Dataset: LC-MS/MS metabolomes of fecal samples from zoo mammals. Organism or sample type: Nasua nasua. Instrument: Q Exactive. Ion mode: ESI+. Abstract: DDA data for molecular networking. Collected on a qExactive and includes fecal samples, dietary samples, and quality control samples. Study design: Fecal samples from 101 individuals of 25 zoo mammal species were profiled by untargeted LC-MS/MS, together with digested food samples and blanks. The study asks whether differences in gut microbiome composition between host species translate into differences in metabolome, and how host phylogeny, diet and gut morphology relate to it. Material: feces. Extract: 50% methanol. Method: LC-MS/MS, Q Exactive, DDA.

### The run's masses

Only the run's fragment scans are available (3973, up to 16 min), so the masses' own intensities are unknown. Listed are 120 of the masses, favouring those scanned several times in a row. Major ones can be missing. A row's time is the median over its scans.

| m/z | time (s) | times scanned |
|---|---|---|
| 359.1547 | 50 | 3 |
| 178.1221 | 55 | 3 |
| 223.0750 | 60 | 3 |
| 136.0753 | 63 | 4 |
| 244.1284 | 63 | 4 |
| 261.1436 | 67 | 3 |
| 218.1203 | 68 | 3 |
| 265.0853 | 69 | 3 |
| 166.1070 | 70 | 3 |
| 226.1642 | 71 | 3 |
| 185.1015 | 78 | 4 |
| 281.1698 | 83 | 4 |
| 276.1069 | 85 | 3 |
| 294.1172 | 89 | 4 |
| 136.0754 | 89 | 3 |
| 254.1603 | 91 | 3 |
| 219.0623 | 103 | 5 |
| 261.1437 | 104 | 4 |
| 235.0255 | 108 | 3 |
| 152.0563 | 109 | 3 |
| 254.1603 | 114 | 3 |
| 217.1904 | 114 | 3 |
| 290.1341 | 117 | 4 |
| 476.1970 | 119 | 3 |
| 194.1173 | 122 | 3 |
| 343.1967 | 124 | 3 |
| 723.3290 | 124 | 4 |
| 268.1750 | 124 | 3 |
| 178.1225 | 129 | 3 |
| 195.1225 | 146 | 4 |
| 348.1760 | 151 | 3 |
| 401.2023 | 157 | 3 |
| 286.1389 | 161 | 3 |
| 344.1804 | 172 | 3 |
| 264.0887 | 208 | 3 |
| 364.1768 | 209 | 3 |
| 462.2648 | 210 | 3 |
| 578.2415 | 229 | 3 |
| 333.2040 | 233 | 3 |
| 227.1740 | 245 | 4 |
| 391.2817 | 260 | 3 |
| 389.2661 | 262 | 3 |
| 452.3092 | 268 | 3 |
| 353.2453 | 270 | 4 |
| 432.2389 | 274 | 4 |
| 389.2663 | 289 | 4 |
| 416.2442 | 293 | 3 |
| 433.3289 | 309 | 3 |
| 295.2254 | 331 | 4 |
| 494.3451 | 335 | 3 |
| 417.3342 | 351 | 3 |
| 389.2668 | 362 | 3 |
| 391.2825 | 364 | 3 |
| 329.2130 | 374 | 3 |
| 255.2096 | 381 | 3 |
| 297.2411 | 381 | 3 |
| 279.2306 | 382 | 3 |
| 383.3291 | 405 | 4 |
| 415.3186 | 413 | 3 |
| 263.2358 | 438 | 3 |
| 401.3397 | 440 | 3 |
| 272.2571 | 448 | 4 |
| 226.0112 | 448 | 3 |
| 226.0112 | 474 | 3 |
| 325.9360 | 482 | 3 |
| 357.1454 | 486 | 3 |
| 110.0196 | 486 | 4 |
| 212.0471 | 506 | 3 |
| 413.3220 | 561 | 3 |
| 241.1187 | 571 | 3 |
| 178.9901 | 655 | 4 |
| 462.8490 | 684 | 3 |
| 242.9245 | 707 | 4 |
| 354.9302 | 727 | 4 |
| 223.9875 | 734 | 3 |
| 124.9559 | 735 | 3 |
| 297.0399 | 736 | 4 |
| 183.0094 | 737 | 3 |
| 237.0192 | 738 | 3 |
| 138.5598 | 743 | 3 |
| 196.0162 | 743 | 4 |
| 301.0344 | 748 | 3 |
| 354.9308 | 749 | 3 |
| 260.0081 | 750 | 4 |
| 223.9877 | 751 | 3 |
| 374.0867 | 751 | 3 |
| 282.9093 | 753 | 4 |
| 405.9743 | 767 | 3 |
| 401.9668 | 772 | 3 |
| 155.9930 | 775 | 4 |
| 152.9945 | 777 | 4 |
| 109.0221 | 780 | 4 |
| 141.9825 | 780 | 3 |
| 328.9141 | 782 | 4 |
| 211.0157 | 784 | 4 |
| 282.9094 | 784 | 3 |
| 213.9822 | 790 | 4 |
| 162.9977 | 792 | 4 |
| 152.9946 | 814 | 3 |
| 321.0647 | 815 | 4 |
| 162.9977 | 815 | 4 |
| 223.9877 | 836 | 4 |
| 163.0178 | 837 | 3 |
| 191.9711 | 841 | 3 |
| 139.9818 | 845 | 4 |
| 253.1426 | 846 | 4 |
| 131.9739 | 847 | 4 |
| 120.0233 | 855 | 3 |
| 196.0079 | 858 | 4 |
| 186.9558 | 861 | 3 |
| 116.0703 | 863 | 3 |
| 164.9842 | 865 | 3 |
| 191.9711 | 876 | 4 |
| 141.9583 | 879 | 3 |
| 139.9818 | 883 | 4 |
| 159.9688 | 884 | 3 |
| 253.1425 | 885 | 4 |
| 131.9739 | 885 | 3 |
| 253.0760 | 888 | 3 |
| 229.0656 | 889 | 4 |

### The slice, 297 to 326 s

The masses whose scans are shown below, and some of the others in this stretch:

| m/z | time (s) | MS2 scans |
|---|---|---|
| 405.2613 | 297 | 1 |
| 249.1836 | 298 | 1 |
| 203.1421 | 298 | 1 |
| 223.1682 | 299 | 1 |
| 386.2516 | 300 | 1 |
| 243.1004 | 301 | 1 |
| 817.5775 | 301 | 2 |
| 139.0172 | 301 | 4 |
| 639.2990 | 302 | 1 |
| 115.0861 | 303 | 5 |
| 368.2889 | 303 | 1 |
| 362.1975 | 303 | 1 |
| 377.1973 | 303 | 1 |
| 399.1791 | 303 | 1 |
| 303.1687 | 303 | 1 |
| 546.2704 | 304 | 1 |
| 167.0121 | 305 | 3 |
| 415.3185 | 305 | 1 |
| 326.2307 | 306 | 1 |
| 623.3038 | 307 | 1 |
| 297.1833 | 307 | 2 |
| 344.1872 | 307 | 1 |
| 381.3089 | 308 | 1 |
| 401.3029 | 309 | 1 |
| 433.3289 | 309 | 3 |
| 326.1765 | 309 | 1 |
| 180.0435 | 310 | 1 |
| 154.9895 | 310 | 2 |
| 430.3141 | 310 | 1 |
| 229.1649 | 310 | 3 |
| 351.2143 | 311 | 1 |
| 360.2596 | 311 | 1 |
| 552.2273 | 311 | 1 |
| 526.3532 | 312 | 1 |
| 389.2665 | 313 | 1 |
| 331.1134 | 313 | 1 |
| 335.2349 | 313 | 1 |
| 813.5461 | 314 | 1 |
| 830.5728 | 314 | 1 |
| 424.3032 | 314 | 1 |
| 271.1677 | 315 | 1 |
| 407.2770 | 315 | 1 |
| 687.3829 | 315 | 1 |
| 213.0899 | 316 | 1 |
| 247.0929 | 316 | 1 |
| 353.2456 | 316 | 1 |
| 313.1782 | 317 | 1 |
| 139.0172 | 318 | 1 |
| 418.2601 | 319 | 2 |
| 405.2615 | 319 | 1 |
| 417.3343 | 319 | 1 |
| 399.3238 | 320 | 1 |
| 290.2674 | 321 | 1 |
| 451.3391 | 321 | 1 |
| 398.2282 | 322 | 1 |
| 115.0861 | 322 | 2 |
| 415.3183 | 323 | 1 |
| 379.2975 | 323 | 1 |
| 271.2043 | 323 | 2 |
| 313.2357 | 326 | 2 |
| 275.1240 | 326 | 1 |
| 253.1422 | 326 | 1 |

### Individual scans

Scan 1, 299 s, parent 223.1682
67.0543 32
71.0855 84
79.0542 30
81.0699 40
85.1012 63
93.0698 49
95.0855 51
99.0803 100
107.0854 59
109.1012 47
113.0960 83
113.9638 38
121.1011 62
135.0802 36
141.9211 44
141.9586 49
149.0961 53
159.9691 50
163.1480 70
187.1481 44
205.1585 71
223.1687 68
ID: Composition C14H23O2+; not identified further.
Annotated peaks: m/z 67.0543 C5H7+ (loss of C9H16O2); m/z 71.0855 C5H11+ (loss of C9H12O2); m/z 79.0542 C6H7+ (loss of C8H16O2); m/z 81.0699 C6H9+ (loss of C8H14O2); m/z 85.1012 C6H13+ (loss of C8H10O2); m/z 93.0698 C7H9+ (loss of C7H14O2); m/z 95.0855 C7H11+ (loss of C7H12O2); m/z 99.0803 C6H11O+ (loss of C8H12O); m/z 107.0854 C8H11+ (loss of C6H12O2); m/z 109.1012 C8H13+ (loss of C6H10O2); m/z 113.0960 C7H13O+ (loss of C7H10O); m/z 121.1011 C9H13+ (loss of C5H10O2); m/z 135.0802 C9H11O+ (loss of C5H12O); m/z 149.0961 C10H13O+ (loss of C4H10O); m/z 163.1480 C12H19+ (loss of C2H4O2); m/z 187.1481 C14H19+ (loss of 2 H2O); m/z 205.1585 C14H21O+ (loss of H2O); m/z 223.1687 C14H23O2+ precursor

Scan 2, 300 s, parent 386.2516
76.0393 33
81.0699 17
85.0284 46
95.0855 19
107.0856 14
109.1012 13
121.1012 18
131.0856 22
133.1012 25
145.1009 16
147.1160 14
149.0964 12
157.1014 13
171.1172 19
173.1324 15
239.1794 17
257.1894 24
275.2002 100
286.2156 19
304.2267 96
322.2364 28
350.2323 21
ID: Level 3: CAR 13:2;O2 | C20H35NO6 | [M+H]+.
Annotated peaks: m/z 76.0393 C2H6NO2+; m/z 81.0699 C6H9+; m/z 85.0284 C4H5O2+; m/z 95.0855 C7H11+; m/z 107.0856 C8H11+; m/z 109.1012 C8H13+; m/z 121.1012 C9H13+; m/z 131.0856 C10H11+; m/z 133.1012 C10H13+; m/z 145.1009 C11H13+; m/z 147.1160 C11H15+; m/z 149.0964 C10H13O+; m/z 157.1014 C12H13+; m/z 171.1172 C13H15+; m/z 173.1324 C13H17+; m/z 239.1794 C18H23+; m/z 257.1894 C18H25O+; m/z 275.2002 C18H27O2+; m/z 286.2156 C19H28NO+; m/z 304.2267 C19H30NO2+; m/z 322.2364 C19H32NO3+ (loss of CH2O2 + H2O); m/z 350.2323 C20H32NO4+ (loss of 2 H2O)

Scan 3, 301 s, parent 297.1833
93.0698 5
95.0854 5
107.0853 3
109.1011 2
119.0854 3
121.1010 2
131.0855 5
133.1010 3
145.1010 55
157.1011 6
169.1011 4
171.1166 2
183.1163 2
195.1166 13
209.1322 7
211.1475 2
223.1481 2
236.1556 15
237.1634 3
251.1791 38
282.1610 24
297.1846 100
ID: Composition C20H25O2+; not identified further. Class: Prenol lipids.
Annotated peaks: m/z 93.0698 C7H9+; m/z 95.0854 C7H11+; m/z 107.0853 C8H11+ (loss of C12H14O2); m/z 119.0854 C9H11+ (loss of C11H14O2); m/z 121.1010 C9H13+ (loss of C11H12O2); m/z 131.0855 C10H11+ (loss of C10H14O2); m/z 133.1010 C10H13+ (loss of C10H12O2); m/z 145.1010 C11H13+ (loss of C9H12O2); m/z 157.1011 C12H13+ (loss of C8H12O2); m/z 169.1011 C13H13+ (loss of C7H12O2); m/z 171.1166 C13H15+ (loss of C7H10O2); m/z 183.1163 C14H15+ (loss of C6H10O2); m/z 195.1166 C15H15+ (loss of C5H10O2); m/z 209.1322 C16H17+ (loss of C4H8O2); m/z 223.1481 C17H19+ (loss of C3H6O2); m/z 236.1556 C18H20+•; m/z 237.1634 C18H21+ (loss of C2H4O2); m/z 251.1791 C19H23+ (loss of CH2O2); m/z 282.1610 C19H22O2+•; m/z 297.1846 C20H25O2+ precursor

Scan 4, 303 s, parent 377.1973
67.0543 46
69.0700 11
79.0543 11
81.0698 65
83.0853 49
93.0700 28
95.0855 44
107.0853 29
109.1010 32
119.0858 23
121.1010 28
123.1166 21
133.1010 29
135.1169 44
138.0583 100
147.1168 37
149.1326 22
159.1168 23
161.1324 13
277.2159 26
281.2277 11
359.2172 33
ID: Ion formula probably C18H33O6S+. Another ion of the same compound would help confirm this.
Annotated peaks: m/z 67.0543 C5H7+; m/z 69.0700 C5H9+; m/z 79.0543 C6H7+; m/z 81.0698 C6H9+; m/z 83.0853 C6H11+; m/z 93.0700 C7H9+; m/z 95.0855 C7H11+; m/z 107.0853 C8H11+; m/z 109.1010 C8H13+; m/z 119.0858 C9H11+; m/z 121.1010 C9H13+; m/z 123.1166 C9H15+; m/z 133.1010 C10H13+; m/z 135.1169 C10H15+; m/z 147.1168 C11H15+; m/z 149.1326 C11H17+; m/z 159.1168 C12H15+; m/z 161.1324 C12H17+; m/z 277.2159 C18H29O2+

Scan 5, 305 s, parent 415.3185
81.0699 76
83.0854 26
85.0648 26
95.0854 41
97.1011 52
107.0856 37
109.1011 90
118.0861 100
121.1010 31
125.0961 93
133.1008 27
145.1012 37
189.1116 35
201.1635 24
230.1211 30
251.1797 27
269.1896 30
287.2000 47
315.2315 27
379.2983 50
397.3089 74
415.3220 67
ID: Composition C27H43O3+; not identified further.
Annotated peaks: m/z 81.0699 C6H9+; m/z 83.0854 C6H11+; m/z 85.0648 C5H9O+; m/z 95.0854 C7H11+; m/z 97.1011 C7H13+; m/z 107.0856 C8H11+; m/z 109.1011 C8H13+; m/z 121.1010 C9H13+; m/z 125.0961 C8H13O+; m/z 133.1008 C10H13+; m/z 145.1012 C11H13+; m/z 201.1635 C15H21+; m/z 269.1896 C19H25O+ (loss of C8H18O2); m/z 287.2000 C19H27O2+ (loss of C8H16O); m/z 315.2315 C21H31O2+ (loss of C6H12O); m/z 379.2983 C27H39O+ (loss of 2 H2O); m/z 397.3089 C27H41O2+ (loss of H2O); m/z 415.3220 C27H43O3+ precursor

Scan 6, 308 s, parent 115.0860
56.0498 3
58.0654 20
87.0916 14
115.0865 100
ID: [M+H]+ of C5H10N2O; best candidate, uncertain: 1,3-Dimethyl-2-imidazolidinone, CN1CCN(C)C1=O.
Candidates for C5H10N2O [M+H]+, with the chance of each: 68% 1,3-Dimethyl-2-imidazolidinone, CN1CCN(C)C1=O; 7% 1-methylpiperazin-2-one, CN1CCNCC1=O; 25% not listed
Annotated peaks: m/z 56.0498 C3H6N+ (loss of C2H5NO); m/z 58.0654 C3H8N+ (loss of C2H3NO); m/z 87.0916 C4H11N2+ (loss of CO); m/z 115.0865 C5H11N2O+ precursor

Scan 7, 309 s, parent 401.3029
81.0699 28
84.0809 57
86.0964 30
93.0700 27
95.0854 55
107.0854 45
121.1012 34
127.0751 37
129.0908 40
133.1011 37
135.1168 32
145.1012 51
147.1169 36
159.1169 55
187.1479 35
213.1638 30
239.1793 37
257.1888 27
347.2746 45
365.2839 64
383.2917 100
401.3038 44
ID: Losses from the precursor: 2 H2O to 365.2839. By mass alone: 159.1169 C12H15+, 147.1169 C11H15+, 145.1012 C11H13+, 135.1168 C10H15+, 133.1011 C10H13+, 129.0908 C7H13O2+, 121.1012 C9H13+, 107.0854 C8H11+, 95.0854 C7H11+, 93.0700 C7H9+, 86.0964 C5H12N+, 84.0809 C5H10N+, 81.0699 C6H9+. Often a marker: 86.0964 (leucine or isoleucine immonium), 84.0809 (lysine or pipecolate immonium); isomers are possible.

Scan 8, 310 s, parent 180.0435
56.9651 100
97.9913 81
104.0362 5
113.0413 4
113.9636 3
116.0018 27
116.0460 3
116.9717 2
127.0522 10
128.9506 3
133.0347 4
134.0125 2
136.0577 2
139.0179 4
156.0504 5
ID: Probably not a sample metabolite as such: calcium adduct ion, CaC6H10N3O+.

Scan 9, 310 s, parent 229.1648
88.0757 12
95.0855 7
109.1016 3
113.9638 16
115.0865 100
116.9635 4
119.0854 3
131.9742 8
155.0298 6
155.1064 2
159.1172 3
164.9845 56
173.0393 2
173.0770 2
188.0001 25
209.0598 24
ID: Composition C10H21N4O2+; not identified further. This scan alone may not settle the call.

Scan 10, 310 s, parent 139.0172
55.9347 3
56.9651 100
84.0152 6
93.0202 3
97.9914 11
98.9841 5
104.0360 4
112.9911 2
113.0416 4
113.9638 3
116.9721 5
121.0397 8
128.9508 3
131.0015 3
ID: Probably not a sample metabolite as such: calcium adduct ion, CaC4H7N2O+.

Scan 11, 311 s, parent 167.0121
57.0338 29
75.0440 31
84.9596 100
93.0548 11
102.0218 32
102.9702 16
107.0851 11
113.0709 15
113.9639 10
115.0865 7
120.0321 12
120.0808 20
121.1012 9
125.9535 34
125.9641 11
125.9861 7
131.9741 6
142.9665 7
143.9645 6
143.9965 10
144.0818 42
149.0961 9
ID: Probably not a sample metabolite as such: calcium adduct ion, CaC5H7N2O2+.

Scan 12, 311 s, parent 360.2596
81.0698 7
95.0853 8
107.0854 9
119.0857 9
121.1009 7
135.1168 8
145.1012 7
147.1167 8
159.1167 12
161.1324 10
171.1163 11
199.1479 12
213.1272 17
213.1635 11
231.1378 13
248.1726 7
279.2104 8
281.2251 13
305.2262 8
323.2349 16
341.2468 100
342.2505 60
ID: Ion formula probably C23H35O3+. What was isolated is the M+1 isotope of that ion.

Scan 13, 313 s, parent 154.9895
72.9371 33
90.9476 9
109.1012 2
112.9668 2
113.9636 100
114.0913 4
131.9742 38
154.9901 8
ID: Likely inorganic or metal-containing ion.

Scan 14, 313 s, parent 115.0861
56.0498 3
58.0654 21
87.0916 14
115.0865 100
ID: [M+H]+ of C5H10N2O; best candidate, uncertain: 1,3-Dimethyl-2-imidazolidinone, CN1CCN(C)C1=O.
Candidates for C5H10N2O [M+H]+, with the chance of each: 68% 1,3-Dimethyl-2-imidazolidinone, CN1CCN(C)C1=O; 7% 1-methylpiperazin-2-one, CN1CCNCC1=O; 25% not listed
Annotated peaks: m/z 56.0498 C3H6N+ (loss of C2H5NO); m/z 58.0654 C3H8N+ (loss of C2H3NO); m/z 87.0916 C4H11N2+ (loss of CO); m/z 115.0865 C5H11N2O+ precursor

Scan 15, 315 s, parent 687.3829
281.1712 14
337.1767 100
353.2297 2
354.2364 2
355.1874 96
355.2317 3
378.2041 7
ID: Ranked ion formulas (unconfirmed): C37H55N2O10+, score 0.14.

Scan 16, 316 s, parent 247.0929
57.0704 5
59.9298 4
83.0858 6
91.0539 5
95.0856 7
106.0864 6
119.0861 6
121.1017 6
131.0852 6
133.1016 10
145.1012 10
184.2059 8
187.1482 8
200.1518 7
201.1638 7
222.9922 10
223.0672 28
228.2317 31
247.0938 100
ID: Ion formula probably C12H16NaO4+.

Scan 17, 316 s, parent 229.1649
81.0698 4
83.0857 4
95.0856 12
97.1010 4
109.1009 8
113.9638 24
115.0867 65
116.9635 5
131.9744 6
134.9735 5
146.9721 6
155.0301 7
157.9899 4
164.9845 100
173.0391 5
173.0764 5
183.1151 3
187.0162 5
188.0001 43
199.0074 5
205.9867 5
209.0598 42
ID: Composition C10H21N4O2+; not identified further. This scan alone may not settle the call. Much of the strong signal is not assigned to this ion.

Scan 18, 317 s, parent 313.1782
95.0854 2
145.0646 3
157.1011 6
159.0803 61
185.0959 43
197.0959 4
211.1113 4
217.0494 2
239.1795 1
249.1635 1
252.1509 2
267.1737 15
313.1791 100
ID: Composition C20H25O3+; not identified further. Class: Prenol lipids.
Annotated peaks: m/z 145.0646 C10H9O+ (loss of C10H16O2); m/z 157.1011 C12H13+ (loss of C8H12O3); m/z 159.0803 C11H11O+ (loss of C9H14O2); m/z 185.0959 C13H13O+ (loss of C7H12O2); m/z 197.0959 C14H13O+ (loss of C6H12O2); m/z 211.1113 C15H15O+ (loss of C5H10O2); m/z 267.1737 C19H23O+ (loss of CH2O2); m/z 313.1791 C20H25O3+ precursor

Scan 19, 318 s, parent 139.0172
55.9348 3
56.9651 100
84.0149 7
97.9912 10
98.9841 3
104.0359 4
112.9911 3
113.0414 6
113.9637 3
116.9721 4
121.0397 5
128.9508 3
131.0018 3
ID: Probably not a sample metabolite as such: calcium adduct ion, CaC4H7N2O+.

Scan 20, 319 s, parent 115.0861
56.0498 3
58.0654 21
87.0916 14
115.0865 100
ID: [M+H]+ of C5H10N2O; best candidate, uncertain: 1,3-Dimethyl-2-imidazolidinone, CN1CCN(C)C1=O.
Candidates for C5H10N2O [M+H]+, with the chance of each: 68% 1,3-Dimethyl-2-imidazolidinone, CN1CCN(C)C1=O; 7% 1-methylpiperazin-2-one, CN1CCNCC1=O; 25% not listed
Annotated peaks: m/z 56.0498 C3H6N+ (loss of C2H5NO); m/z 58.0654 C3H8N+ (loss of C2H3NO); m/z 87.0916 C4H11N2+ (loss of CO); m/z 115.0865 C5H11N2O+ precursor

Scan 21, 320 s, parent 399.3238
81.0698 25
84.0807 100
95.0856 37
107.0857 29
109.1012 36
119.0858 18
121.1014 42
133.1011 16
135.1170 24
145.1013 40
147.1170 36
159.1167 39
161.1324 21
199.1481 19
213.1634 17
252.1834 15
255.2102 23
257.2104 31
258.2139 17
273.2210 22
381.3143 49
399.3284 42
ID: Losses from the precursor: H2O to 381.3143. By mass alone: 161.1324 C12H17+, 159.1167 C12H15+, 147.1170 C11H15+, 145.1013 C11H13+, 135.1170 C10H15+, 133.1011 C10H13+, 121.1014 C9H13+, 119.0858 C9H11+, 109.1012 C8H13+, 107.0857 C8H11+, 95.0856 C7H11+, 84.0807 C5H10N+, 81.0698 C6H9+. Often a marker: 84.0807 (lysine or pipecolate immonium); isomers are possible.

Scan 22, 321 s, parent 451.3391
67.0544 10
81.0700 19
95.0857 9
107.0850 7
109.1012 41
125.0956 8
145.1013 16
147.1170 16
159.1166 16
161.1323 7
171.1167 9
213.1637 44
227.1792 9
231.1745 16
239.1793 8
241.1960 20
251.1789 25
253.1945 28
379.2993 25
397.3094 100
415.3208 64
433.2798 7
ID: Composition C27H47O5+; not identified further. Class: Steroids and steroid derivatives.
Annotated peaks: m/z 67.0544 C5H7+; m/z 81.0700 C6H9+; m/z 95.0857 C7H11+; m/z 107.0850 C8H11+; m/z 109.1012 C8H13+; m/z 125.0956 C8H13O+; m/z 145.1013 C11H13+; m/z 147.1170 C11H15+; m/z 159.1166 C12H15+; m/z 161.1323 C12H17+; m/z 171.1167 C13H15+; m/z 213.1637 C16H21+; m/z 227.1792 C17H23+; m/z 231.1745 C16H23O+; m/z 239.1793 C18H23+; m/z 241.1960 C18H25+; m/z 379.2993 C27H39O+; m/z 397.3094 C27H41O2+ (loss of 3 H2O); m/z 415.3208 C27H43O3+ (loss of 2 H2O)

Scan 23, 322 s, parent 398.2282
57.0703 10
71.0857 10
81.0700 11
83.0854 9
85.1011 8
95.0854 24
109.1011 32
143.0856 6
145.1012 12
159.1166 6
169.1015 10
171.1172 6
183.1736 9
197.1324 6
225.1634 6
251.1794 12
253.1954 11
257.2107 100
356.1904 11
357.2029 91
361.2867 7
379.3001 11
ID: Ion formula probably C17H37NO7P+. Class: Glycerophospholipids.
Annotated peaks: m/z 57.0703 C4H9+; m/z 71.0857 C5H11+; m/z 81.0700 C6H9+; m/z 83.0854 C6H11+; m/z 85.1011 C6H13+; m/z 95.0854 C7H11+; m/z 109.1011 C8H13+; m/z 143.0856 C11H11+; m/z 145.1012 C11H13+; m/z 159.1166 C12H15+; m/z 169.1015 C13H13+; m/z 171.1172 C13H15+; m/z 183.1736 C12H23O+; m/z 197.1324 C15H17+; m/z 257.2107 C15H29O3+ (loss of C2H8NO4P); m/z 357.2029 C15H34O7P+ (loss of C2H3N)

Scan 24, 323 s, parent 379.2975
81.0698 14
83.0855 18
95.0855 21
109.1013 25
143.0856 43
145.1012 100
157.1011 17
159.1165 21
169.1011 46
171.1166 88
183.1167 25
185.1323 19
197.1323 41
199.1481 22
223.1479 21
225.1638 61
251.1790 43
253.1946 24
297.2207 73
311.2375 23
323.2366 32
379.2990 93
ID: Composition C27H39O+; not identified further. Class: Steroids and steroid derivatives.
Annotated peaks: m/z 81.0698 C6H9+; m/z 83.0855 C6H11+; m/z 95.0855 C7H11+; m/z 109.1013 C8H13+; m/z 143.0856 C11H11+; m/z 145.1012 C11H13+; m/z 157.1011 C12H13+; m/z 159.1165 C12H15+; m/z 169.1011 C13H13+; m/z 171.1166 C13H15+; m/z 183.1167 C14H15+ (loss of C13H24O); m/z 185.1323 C14H17+ (loss of C13H22O); m/z 197.1323 C15H17+ (loss of C12H22O); m/z 199.1481 C15H19+ (loss of C12H20O); m/z 223.1479 C17H19+ (loss of C10H20O); m/z 225.1638 C17H21+ (loss of C10H18O); m/z 251.1790 C19H23+ (loss of C8H16O); m/z 253.1946 C19H25+ (loss of C8H14O); m/z 297.2207 C21H29O+ (loss of C6H10); m/z 311.2375 C22H31O+ (loss of C5H8); m/z 323.2366 C23H31O+ (loss of C4H8); m/z 379.2990 C27H39O+ precursor

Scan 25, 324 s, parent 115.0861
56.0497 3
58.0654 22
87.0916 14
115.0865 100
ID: [M+H]+ of C5H10N2O; best candidate, uncertain: 1,3-Dimethyl-2-imidazolidinone, CN1CCN(C)C1=O.
Candidates for C5H10N2O [M+H]+, with the chance of each: 68% 1,3-Dimethyl-2-imidazolidinone, CN1CCN(C)C1=O; 7% 1-methylpiperazin-2-one, CN1CCNCC1=O; 25% not listed
Annotated peaks: m/z 56.0497 C3H6N+ (loss of C2H5NO); m/z 58.0654 C3H8N+ (loss of C2H3NO); m/z 87.0916 C4H11N2+ (loss of CO); m/z 115.0865 C5H11N2O+ precursor

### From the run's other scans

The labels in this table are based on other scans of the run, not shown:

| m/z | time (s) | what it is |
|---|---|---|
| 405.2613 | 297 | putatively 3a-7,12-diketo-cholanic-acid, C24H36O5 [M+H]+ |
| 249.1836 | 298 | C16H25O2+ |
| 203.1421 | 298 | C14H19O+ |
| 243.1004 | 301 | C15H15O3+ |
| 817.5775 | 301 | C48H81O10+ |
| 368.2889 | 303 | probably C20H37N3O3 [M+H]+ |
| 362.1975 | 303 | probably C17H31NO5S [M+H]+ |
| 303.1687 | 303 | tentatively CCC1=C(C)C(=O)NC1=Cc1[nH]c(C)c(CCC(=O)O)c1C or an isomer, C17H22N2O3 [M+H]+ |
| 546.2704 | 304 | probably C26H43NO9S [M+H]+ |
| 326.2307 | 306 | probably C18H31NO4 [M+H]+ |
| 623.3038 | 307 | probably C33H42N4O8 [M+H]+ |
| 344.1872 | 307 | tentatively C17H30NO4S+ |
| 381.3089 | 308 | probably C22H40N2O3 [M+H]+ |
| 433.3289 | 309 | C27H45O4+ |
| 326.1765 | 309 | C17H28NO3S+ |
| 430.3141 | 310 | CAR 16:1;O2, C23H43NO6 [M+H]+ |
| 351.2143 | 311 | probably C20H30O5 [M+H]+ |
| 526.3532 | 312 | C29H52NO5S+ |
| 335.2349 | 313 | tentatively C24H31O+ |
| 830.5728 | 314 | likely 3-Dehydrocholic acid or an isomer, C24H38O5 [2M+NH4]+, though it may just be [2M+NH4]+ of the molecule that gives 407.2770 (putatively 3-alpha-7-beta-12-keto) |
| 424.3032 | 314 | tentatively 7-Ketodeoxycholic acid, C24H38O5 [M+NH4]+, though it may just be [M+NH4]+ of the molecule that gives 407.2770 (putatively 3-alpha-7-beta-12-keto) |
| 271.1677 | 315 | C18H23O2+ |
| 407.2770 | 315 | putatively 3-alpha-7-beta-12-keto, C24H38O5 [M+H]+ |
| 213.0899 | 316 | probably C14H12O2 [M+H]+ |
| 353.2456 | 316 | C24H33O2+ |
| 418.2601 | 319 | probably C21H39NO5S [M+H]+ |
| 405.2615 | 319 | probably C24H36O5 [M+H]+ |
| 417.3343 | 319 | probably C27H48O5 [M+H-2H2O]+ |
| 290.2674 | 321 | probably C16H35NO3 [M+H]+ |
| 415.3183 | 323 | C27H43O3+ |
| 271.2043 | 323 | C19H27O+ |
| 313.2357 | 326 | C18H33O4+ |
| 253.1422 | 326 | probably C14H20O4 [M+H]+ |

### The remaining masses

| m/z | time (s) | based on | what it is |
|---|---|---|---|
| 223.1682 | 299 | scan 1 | C14H23O2+ |
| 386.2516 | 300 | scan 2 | CAR 13:2;O2, C20H35NO6 [M+H]+ |
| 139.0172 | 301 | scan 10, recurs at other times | probably a calcium adduct ion (perhaps background, or a peak's tail) |
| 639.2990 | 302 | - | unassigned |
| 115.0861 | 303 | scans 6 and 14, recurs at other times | tentatively 1,3-Dimethyl-2-imidazolidinone, C5H10N2O [M+H]+ (perhaps background, or a peak's tail) |
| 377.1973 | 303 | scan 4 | tentatively C18H33O6S+ |
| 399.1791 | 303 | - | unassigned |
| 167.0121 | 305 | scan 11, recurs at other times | probably a calcium adduct ion (perhaps background, or a peak's tail) |
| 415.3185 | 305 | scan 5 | C27H43O3+ |
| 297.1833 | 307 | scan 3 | C20H25O2+ |
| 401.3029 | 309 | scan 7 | unassigned |
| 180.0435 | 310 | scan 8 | probably a calcium adduct ion |
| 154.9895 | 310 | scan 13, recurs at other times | probably an inorganic or metal-containing ion (perhaps background, or a peak's tail) |
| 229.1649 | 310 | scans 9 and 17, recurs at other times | probably C10H21N4O2+ (perhaps background, or a peak's tail) |
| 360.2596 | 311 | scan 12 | perhaps an isotope peak of C23H35O3+ |
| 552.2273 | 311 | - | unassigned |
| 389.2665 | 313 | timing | probably [M+H-H2O]+ of the molecule that gives 407.2770 (putatively 3-alpha-7-beta-12-keto) |
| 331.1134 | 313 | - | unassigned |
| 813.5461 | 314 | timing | probably [2M+H]+ of the molecule that gives 407.2770 (putatively 3-alpha-7-beta-12-keto) |
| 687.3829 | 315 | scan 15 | unassigned |
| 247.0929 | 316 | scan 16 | tentatively C12H16NaO4+ |
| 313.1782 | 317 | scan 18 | C20H25O3+ |
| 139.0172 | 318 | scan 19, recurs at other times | probably a calcium adduct ion (perhaps background, or a peak's tail) |
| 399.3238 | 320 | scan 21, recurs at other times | unassigned (perhaps background, or a peak's tail) |
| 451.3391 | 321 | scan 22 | C27H47O5+ |
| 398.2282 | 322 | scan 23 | tentatively C17H37NO7P+ |
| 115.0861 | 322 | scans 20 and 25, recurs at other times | tentatively 1,3-Dimethyl-2-imidazolidinone, C5H10N2O [M+H]+ (perhaps background, or a peak's tail) |
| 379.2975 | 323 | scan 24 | C27H39O+ |
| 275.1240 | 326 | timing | probably [M+Na]+ of the molecule that gives 253.1422 (C14H20O4) |

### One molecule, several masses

- At 315 s, 3 masses probably come from one molecule, putatively 3-alpha-7-beta-12-keto (C24H38O5): 407.2770 [M+H]+, 389.2665 [M+H-H2O]+ and 813.5461 [2M+H]+.
- At 326 s, 2 masses probably come from one molecule, C14H20O4: 253.1422 [M+H]+ and 275.1240 [M+Na]+.